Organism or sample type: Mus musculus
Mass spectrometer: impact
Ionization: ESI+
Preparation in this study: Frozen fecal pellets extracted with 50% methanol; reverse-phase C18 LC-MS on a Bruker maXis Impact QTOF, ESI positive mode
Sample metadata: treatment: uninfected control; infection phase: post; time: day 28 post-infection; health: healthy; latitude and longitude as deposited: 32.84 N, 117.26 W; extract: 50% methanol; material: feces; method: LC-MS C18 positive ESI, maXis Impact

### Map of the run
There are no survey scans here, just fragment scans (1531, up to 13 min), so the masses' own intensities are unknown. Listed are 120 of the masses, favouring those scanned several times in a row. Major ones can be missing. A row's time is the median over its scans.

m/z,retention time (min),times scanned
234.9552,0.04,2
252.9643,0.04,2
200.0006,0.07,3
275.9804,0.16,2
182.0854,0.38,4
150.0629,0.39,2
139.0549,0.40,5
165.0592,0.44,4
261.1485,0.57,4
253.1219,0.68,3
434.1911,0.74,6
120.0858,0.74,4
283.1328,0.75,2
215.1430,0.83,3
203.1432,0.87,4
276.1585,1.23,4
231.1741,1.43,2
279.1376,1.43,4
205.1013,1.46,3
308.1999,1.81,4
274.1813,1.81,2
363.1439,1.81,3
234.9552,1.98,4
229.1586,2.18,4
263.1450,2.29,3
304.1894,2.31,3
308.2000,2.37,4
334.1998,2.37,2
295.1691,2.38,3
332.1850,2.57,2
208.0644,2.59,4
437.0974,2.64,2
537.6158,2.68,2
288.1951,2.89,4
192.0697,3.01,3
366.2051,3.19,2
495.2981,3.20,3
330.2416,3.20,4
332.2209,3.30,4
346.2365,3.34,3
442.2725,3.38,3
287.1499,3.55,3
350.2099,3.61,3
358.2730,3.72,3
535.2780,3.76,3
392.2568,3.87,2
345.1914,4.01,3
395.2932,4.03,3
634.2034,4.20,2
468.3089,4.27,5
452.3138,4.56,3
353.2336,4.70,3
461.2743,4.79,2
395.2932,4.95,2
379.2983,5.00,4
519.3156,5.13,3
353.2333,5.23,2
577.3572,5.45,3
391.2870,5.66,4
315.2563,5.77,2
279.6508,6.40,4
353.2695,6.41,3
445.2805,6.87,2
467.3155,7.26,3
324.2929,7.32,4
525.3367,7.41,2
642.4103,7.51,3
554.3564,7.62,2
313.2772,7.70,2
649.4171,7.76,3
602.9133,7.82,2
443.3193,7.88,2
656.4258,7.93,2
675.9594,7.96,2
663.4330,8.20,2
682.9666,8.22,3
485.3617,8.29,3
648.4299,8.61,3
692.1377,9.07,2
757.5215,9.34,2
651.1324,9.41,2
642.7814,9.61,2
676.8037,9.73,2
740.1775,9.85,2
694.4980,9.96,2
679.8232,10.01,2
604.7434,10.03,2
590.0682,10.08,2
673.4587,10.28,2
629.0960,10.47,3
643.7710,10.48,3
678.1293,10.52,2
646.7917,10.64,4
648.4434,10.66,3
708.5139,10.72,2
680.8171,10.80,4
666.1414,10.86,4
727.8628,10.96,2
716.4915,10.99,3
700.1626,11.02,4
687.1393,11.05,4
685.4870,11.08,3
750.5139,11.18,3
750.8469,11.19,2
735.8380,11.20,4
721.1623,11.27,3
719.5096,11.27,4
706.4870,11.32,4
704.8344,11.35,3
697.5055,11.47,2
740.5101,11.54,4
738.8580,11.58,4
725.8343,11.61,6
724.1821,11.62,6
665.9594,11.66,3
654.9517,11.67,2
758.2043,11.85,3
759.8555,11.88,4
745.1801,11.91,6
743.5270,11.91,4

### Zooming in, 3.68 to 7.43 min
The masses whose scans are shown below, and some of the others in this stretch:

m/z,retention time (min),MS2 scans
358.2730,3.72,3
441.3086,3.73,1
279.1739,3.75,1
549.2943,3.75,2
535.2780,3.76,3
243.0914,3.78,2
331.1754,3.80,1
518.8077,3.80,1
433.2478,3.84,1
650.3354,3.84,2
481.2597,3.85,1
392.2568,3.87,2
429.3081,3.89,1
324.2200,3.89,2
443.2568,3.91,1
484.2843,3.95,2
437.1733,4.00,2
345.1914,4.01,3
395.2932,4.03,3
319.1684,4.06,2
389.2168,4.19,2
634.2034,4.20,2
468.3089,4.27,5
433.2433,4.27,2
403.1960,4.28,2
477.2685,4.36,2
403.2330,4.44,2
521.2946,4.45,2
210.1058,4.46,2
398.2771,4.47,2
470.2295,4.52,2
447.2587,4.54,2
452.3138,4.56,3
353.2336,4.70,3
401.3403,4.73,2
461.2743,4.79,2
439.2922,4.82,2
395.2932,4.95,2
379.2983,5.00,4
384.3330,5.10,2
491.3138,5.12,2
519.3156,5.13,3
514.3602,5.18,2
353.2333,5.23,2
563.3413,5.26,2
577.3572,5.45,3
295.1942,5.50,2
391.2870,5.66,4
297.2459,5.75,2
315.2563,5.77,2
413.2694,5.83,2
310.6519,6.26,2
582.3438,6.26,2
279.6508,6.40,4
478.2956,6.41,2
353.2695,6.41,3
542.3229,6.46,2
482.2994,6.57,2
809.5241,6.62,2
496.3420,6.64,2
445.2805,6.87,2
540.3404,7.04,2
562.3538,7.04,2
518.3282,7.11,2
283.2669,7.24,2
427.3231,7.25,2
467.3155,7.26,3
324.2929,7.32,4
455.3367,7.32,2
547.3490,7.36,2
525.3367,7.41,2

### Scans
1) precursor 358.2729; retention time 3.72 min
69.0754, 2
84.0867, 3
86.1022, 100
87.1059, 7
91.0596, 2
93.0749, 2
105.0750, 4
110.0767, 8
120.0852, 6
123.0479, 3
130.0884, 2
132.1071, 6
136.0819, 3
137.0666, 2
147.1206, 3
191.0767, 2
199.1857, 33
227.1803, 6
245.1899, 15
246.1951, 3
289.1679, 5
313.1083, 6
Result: Best ion formula, uncertain: C18H36N3O4+. Some main peaks are unassigned, so the spectrum may be mixed.

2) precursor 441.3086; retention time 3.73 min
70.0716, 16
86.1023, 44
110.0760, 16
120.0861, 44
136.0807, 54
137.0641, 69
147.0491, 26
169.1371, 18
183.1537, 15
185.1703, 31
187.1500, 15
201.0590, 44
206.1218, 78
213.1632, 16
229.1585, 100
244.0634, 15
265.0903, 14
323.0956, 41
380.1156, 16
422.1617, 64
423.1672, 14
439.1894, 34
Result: Ion C22H41N4O5+, likely [M+H]+ of C22H40N4O5; structure open. Some main peaks are unassigned, so the spectrum may be mixed.

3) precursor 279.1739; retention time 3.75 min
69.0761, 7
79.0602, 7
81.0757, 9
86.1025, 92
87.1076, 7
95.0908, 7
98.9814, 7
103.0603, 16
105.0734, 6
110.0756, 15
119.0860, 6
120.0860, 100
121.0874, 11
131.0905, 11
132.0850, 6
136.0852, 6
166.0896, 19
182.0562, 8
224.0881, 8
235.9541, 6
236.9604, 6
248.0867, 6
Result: Best ion formula, uncertain: C15H23N2O3+. A better scan would help confirm this. Some main peaks are unassigned, so the spectrum may be mixed.

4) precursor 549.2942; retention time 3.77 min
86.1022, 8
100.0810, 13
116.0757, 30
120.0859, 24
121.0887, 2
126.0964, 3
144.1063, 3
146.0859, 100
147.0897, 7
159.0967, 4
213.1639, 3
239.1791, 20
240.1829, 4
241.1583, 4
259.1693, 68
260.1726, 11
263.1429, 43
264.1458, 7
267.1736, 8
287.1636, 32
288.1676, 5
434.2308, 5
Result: Best ion formula, uncertain: C27H41N4O8+. Estimated probability 0.63.
Peaks:
- 434.2308 C22H32N3O6+

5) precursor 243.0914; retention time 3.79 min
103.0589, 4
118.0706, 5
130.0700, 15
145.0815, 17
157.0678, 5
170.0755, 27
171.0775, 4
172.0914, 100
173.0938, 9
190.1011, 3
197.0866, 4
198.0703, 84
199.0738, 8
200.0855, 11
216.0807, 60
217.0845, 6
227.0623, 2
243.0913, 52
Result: Likely lumichrome, Cc1cc2nc3[nH]c(=O)[nH]c(=O)c3nc2cc1C (C12H10N4O2, [M+H]+). Some main peaks are unassigned, so the spectrum may be mixed.

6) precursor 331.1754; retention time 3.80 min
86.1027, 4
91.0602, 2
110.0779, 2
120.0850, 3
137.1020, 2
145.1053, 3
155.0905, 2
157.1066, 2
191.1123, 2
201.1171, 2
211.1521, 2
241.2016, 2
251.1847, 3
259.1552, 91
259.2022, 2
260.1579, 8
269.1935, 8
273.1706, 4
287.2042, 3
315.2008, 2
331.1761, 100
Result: Tentative formulas, best first: C20H27O2S+, score 0.29.

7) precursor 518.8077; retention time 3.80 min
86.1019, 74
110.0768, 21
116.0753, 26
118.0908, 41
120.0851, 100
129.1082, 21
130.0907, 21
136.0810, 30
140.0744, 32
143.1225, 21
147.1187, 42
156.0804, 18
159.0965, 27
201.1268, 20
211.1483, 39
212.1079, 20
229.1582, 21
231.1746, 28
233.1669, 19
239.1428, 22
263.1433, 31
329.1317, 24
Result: Low-mass fragments fit 147.1187 C11H15+.

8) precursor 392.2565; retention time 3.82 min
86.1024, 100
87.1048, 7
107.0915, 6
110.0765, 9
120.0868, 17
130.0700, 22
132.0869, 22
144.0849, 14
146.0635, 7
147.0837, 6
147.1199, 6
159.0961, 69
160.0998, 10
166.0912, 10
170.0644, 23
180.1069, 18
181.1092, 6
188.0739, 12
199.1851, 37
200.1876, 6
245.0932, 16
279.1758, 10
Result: Ion C21H34N3O4+, likely [M+H]+ of C21H33N3O4; structure open. Some main peaks are unassigned, so the spectrum may be mixed.

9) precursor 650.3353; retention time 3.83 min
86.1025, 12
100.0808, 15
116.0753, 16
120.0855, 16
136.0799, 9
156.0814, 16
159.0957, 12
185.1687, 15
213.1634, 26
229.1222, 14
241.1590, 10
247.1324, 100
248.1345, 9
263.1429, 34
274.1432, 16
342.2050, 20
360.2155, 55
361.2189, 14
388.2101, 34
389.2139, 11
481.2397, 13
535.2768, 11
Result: Tentative formulas, best first: C30H53NO12P+, score 0.11.

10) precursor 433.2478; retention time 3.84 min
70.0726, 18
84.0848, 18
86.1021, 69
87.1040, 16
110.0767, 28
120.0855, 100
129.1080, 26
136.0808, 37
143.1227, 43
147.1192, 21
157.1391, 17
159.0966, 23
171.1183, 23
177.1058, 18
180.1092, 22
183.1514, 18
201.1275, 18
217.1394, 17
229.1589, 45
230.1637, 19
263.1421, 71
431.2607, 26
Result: Best ion formula, uncertain: C22H33N4O5+.

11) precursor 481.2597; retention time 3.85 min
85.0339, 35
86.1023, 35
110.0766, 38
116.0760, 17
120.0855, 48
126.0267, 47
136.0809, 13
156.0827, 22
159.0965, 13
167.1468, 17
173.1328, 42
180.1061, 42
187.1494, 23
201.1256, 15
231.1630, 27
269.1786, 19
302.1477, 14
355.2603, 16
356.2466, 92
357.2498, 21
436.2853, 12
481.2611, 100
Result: Ion C21H41N2O8S+, likely [M+H]+ of C21H40N2O8S; structure open. Estimated probability 0.88. Likely class: Fatty Acyls. A better scan would help confirm this.
Peaks:
- 481.2611 C21H41N2O8S+ precursor
- 356.2466 C19H34NO5+
- 355.2603 C19H35N2O4+
- 201.1256 C9H17N2O3+
- 187.1494 C14H19+
- 180.1061 C7H18NO2S+
- 173.1328 C13H17+
- 159.0965 C7H15N2S+
- 156.0827 C11H10N+
- 136.0809 C5H14NOS+
- 120.0855 C5H14NS+
Chance of each structure for C21H40N2O8S [M+H]+:
- C[N+](C)(C)CC(CC(=O)[O-])OC(=O)CCCCCCCCCCC(=O)NCCS(=O)(=O)O (in silico), p=18%
- other, p=82%

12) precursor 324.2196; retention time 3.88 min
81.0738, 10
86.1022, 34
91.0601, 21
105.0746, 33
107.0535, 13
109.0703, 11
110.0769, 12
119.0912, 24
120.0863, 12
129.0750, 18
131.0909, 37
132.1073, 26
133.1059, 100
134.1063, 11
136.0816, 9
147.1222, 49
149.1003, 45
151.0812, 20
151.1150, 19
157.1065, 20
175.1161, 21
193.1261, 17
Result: Best ion formula, uncertain: C18H30NO4+. Some main peaks are unassigned, so the spectrum may be mixed.

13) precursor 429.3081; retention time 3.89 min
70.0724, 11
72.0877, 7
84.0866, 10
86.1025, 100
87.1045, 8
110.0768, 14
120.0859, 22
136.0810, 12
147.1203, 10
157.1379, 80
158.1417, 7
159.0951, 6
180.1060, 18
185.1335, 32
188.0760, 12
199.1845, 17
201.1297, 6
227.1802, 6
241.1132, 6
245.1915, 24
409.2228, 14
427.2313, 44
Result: Ion C21H41N4O5+, likely [M+H]+ of C21H40N4O5; structure open. Some main peaks are unassigned, so the spectrum may be mixed.

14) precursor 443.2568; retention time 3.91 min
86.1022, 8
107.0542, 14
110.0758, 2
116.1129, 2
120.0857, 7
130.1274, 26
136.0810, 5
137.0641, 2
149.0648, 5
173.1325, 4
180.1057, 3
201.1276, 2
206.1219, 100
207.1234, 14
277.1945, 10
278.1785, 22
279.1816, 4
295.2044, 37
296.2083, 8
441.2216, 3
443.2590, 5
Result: Best ion formula, uncertain: C25H35N2O5+. A better scan would help confirm this. Some main peaks are unassigned, so the spectrum may be mixed.

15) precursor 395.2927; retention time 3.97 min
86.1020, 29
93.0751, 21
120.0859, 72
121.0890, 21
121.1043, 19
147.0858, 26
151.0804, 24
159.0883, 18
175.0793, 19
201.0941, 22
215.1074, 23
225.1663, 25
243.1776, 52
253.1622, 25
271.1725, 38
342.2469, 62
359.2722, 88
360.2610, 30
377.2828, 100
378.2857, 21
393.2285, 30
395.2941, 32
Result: Ion C22H39N2O4+, likely [M+H]+ of C22H38N2O4; structure open. Some main peaks are unassigned, so the spectrum may be mixed.

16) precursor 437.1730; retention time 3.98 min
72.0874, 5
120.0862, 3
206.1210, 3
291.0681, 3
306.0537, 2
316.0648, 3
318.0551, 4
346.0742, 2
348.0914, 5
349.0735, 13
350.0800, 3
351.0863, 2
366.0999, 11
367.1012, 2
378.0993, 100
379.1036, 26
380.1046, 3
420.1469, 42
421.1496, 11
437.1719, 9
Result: Tentative formulas, best first: C16H29N4O8S+, score 0.26. Mass differences fit NH3 to 420.1469, C3H9N to 378.0993.

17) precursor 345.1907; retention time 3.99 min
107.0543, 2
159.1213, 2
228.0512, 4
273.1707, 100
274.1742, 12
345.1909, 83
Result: Best ion formula, uncertain: C21H29O2S+. A better scan would help confirm this. Estimated probability 0.71.
Peaks:
- 345.1909 C21H29O2S+ precursor
- 273.1707 C18H25S+ (loss of C3H4O2)
Chance of each structure for C21H28O2S [M+H]+:
- CC(=O)C1CCC2C3CC4SCC5(CCC(=O)C=C45)C3CCC12C, p=25%
- CC(=O)C1CCC2C3CC4=C5CC(=O)CCC5(CS4)C3CCC12C, p=5%
- other, p=70%

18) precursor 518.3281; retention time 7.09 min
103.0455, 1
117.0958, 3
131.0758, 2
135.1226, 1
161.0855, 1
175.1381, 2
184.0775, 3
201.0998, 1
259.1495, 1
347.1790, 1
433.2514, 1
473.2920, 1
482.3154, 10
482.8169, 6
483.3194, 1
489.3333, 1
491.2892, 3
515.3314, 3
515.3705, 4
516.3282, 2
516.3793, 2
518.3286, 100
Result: Best ion formula, uncertain: C26H49NO7P+. A better scan would help confirm this.

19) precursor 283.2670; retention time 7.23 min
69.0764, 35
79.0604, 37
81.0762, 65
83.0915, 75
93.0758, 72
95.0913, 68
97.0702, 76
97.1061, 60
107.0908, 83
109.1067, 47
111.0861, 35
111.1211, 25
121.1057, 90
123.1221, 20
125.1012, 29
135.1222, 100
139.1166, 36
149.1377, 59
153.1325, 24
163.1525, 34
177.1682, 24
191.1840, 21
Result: Best ion formula, uncertain: C18H35O2+. Some main peaks are unassigned, so the spectrum may be mixed.

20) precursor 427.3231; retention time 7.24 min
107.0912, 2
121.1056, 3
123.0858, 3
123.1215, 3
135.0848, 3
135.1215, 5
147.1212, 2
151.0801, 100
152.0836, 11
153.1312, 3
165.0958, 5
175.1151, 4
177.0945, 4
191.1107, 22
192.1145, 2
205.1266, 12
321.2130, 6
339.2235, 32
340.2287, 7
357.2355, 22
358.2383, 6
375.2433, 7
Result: Ion C28H43O3+, likely [M+H]+ of C28H42O3; structure open. Some main peaks are unassigned, so the spectrum may be mixed.

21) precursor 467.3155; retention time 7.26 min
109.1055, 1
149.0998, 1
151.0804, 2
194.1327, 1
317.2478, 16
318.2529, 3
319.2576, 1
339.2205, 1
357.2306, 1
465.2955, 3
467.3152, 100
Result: Best ion formula, uncertain: C28H44NaO4+. A better scan would help confirm this. Estimated probability 0.82.

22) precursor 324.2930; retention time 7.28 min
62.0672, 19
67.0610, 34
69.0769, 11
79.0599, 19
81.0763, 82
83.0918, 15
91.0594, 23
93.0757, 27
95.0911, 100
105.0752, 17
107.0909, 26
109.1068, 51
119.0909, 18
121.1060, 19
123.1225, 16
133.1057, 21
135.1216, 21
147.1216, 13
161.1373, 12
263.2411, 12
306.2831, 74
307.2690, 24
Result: The ion is C20H38NO2+. A better scan would help confirm this. Some main peaks are unassigned, so the spectrum may be mixed.

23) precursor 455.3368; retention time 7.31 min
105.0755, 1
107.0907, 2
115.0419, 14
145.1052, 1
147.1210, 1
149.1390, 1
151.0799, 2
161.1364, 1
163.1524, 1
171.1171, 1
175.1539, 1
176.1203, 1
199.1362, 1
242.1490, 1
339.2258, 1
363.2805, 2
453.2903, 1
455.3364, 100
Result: Best ion formula, uncertain: C24H48NaO6+. A better scan would help confirm this.

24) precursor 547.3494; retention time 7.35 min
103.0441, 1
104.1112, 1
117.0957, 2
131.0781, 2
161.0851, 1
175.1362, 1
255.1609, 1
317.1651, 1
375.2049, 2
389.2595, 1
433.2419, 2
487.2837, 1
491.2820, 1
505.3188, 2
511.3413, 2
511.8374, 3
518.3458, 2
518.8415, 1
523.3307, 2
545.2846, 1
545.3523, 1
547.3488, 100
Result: Unassigned.

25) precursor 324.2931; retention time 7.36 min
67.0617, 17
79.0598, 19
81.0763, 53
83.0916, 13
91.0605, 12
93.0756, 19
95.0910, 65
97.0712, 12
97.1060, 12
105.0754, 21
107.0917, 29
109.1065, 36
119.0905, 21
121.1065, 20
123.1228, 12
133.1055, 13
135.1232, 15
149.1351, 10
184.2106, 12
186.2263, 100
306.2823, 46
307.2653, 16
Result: The ion is C20H38NO2+. Some main peaks are unassigned, so the spectrum may be mixed.

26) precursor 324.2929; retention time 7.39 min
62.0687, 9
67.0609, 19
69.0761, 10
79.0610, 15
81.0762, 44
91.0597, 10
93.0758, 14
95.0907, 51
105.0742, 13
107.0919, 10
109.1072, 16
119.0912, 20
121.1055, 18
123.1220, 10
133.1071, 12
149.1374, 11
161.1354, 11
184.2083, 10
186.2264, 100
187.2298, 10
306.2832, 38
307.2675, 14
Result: The ion is C20H38NO2+. Some main peaks are unassigned, so the spectrum may be mixed.

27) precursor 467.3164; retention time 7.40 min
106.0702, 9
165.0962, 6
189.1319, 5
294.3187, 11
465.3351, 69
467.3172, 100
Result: Best ion formula, uncertain: C28H44NaO4+. A better scan would help confirm this.

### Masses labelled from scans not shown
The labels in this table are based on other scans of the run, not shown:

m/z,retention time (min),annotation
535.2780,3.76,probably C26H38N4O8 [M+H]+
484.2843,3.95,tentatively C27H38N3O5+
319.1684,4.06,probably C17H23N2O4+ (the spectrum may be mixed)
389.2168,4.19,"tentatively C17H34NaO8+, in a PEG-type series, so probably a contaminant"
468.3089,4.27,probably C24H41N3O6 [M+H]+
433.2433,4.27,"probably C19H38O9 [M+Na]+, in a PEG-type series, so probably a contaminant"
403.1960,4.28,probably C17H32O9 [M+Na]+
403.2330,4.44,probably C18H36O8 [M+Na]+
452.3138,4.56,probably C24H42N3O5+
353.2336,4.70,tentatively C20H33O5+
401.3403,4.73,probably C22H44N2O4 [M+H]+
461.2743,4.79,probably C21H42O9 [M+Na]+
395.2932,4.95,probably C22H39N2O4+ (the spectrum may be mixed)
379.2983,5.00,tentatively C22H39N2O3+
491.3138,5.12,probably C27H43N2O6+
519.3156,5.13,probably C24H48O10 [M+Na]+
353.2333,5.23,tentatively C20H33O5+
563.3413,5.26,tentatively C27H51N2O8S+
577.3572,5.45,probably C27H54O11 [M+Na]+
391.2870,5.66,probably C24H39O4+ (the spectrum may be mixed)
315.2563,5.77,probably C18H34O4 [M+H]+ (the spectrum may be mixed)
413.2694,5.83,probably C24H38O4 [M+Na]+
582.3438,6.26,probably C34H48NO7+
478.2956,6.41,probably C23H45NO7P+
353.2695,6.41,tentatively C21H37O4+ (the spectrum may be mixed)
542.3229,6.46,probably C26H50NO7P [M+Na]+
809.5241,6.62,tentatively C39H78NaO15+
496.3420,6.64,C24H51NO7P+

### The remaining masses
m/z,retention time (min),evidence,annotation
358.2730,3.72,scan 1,tentatively C18H36N3O4+ (the spectrum may be mixed)
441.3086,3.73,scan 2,probably C22H40N4O5 [M+H]+ (the spectrum may be mixed)
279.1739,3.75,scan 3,tentatively C15H23N2O3+ (the spectrum may be mixed)
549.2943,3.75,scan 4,tentatively C27H41N4O8+
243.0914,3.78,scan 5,"likely lumichrome, C12H10N4O2 [M+H]+ (the spectrum may be mixed)"
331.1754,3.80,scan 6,unknown
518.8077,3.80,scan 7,unknown
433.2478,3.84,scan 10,tentatively C22H33N4O5+
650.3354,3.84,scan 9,unknown
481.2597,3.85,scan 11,probably C21H40N2O8S [M+H]+
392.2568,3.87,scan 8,probably C21H33N3O4 [M+H]+ (the spectrum may be mixed)
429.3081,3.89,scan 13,probably C21H40N4O5 [M+H]+ (the spectrum may be mixed)
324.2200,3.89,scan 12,tentatively C18H30NO4+ (the spectrum may be mixed)
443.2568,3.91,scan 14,tentatively C25H35N2O5+ (the spectrum may be mixed)
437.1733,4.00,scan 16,unknown
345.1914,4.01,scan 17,"tentatively C21H29O2S+, in a PEG-type series, so probably a contaminant"
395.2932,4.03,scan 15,probably C22H38N2O4 [M+H]+ (the spectrum may be mixed)
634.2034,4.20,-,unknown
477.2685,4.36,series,"probably a PEG-type polymer or detergent, one of a series 44.026 Da apart in neutral mass"
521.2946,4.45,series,"probably a PEG-type polymer or detergent, one of a series 44.026 Da apart in neutral mass"
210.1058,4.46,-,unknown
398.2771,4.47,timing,probably [M+NH4]+ of the molecule that gives 403.2330 (C18H36O8)
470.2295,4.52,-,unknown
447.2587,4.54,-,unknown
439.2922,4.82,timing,probably [M+H]+ of the molecule that gives 461.2743 (C21H42O9)
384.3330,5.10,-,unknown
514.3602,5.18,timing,probably [M+NH4]+ of the molecule that gives 519.3156 (C24H48O10)
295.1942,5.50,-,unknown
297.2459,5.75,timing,probably [M+H-H2O]+ of the molecule that gives 315.2563 (C18H34O4)
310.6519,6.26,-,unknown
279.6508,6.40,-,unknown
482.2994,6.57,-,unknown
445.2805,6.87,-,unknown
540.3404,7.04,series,"probably a PEG-type polymer or detergent, one of a series 44.026 Da apart in neutral mass"
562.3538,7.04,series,"probably a PEG-type polymer or detergent, one of a series 44.026 Da apart in neutral mass"
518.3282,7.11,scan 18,"tentatively C26H49NO7P+, in a PEG-type series, so probably a contaminant"
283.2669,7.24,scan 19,tentatively C18H35O2+ (the spectrum may be mixed)
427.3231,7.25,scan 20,probably C28H42O3 [M+H]+ (the spectrum may be mixed)
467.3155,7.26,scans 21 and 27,tentatively C28H44NaO4+
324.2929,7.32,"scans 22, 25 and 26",probably C20H38NO2+ (the spectrum may be mixed)
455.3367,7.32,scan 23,tentatively C24H48NaO6+
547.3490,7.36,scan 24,unknown
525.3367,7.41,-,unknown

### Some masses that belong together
- At 4.44 min, 2 masses probably come from one molecule, C18H36O8: 403.2330 [M+Na]+ and 398.2771 [M+NH4]+.
- At 4.79 min, 2 masses probably come from one molecule, C21H42O9: 461.2743 [M+Na]+ and 439.2922 [M+H]+.
- At 5.13 min, 2 masses probably come from one molecule, C24H48O10: 519.3156 [M+Na]+ and 514.3602 [M+NH4]+.
- At 5.77 min, 2 masses probably come from one molecule, C18H34O4: 315.2563 [M+H]+ and 297.2459 [M+H-H2O]+.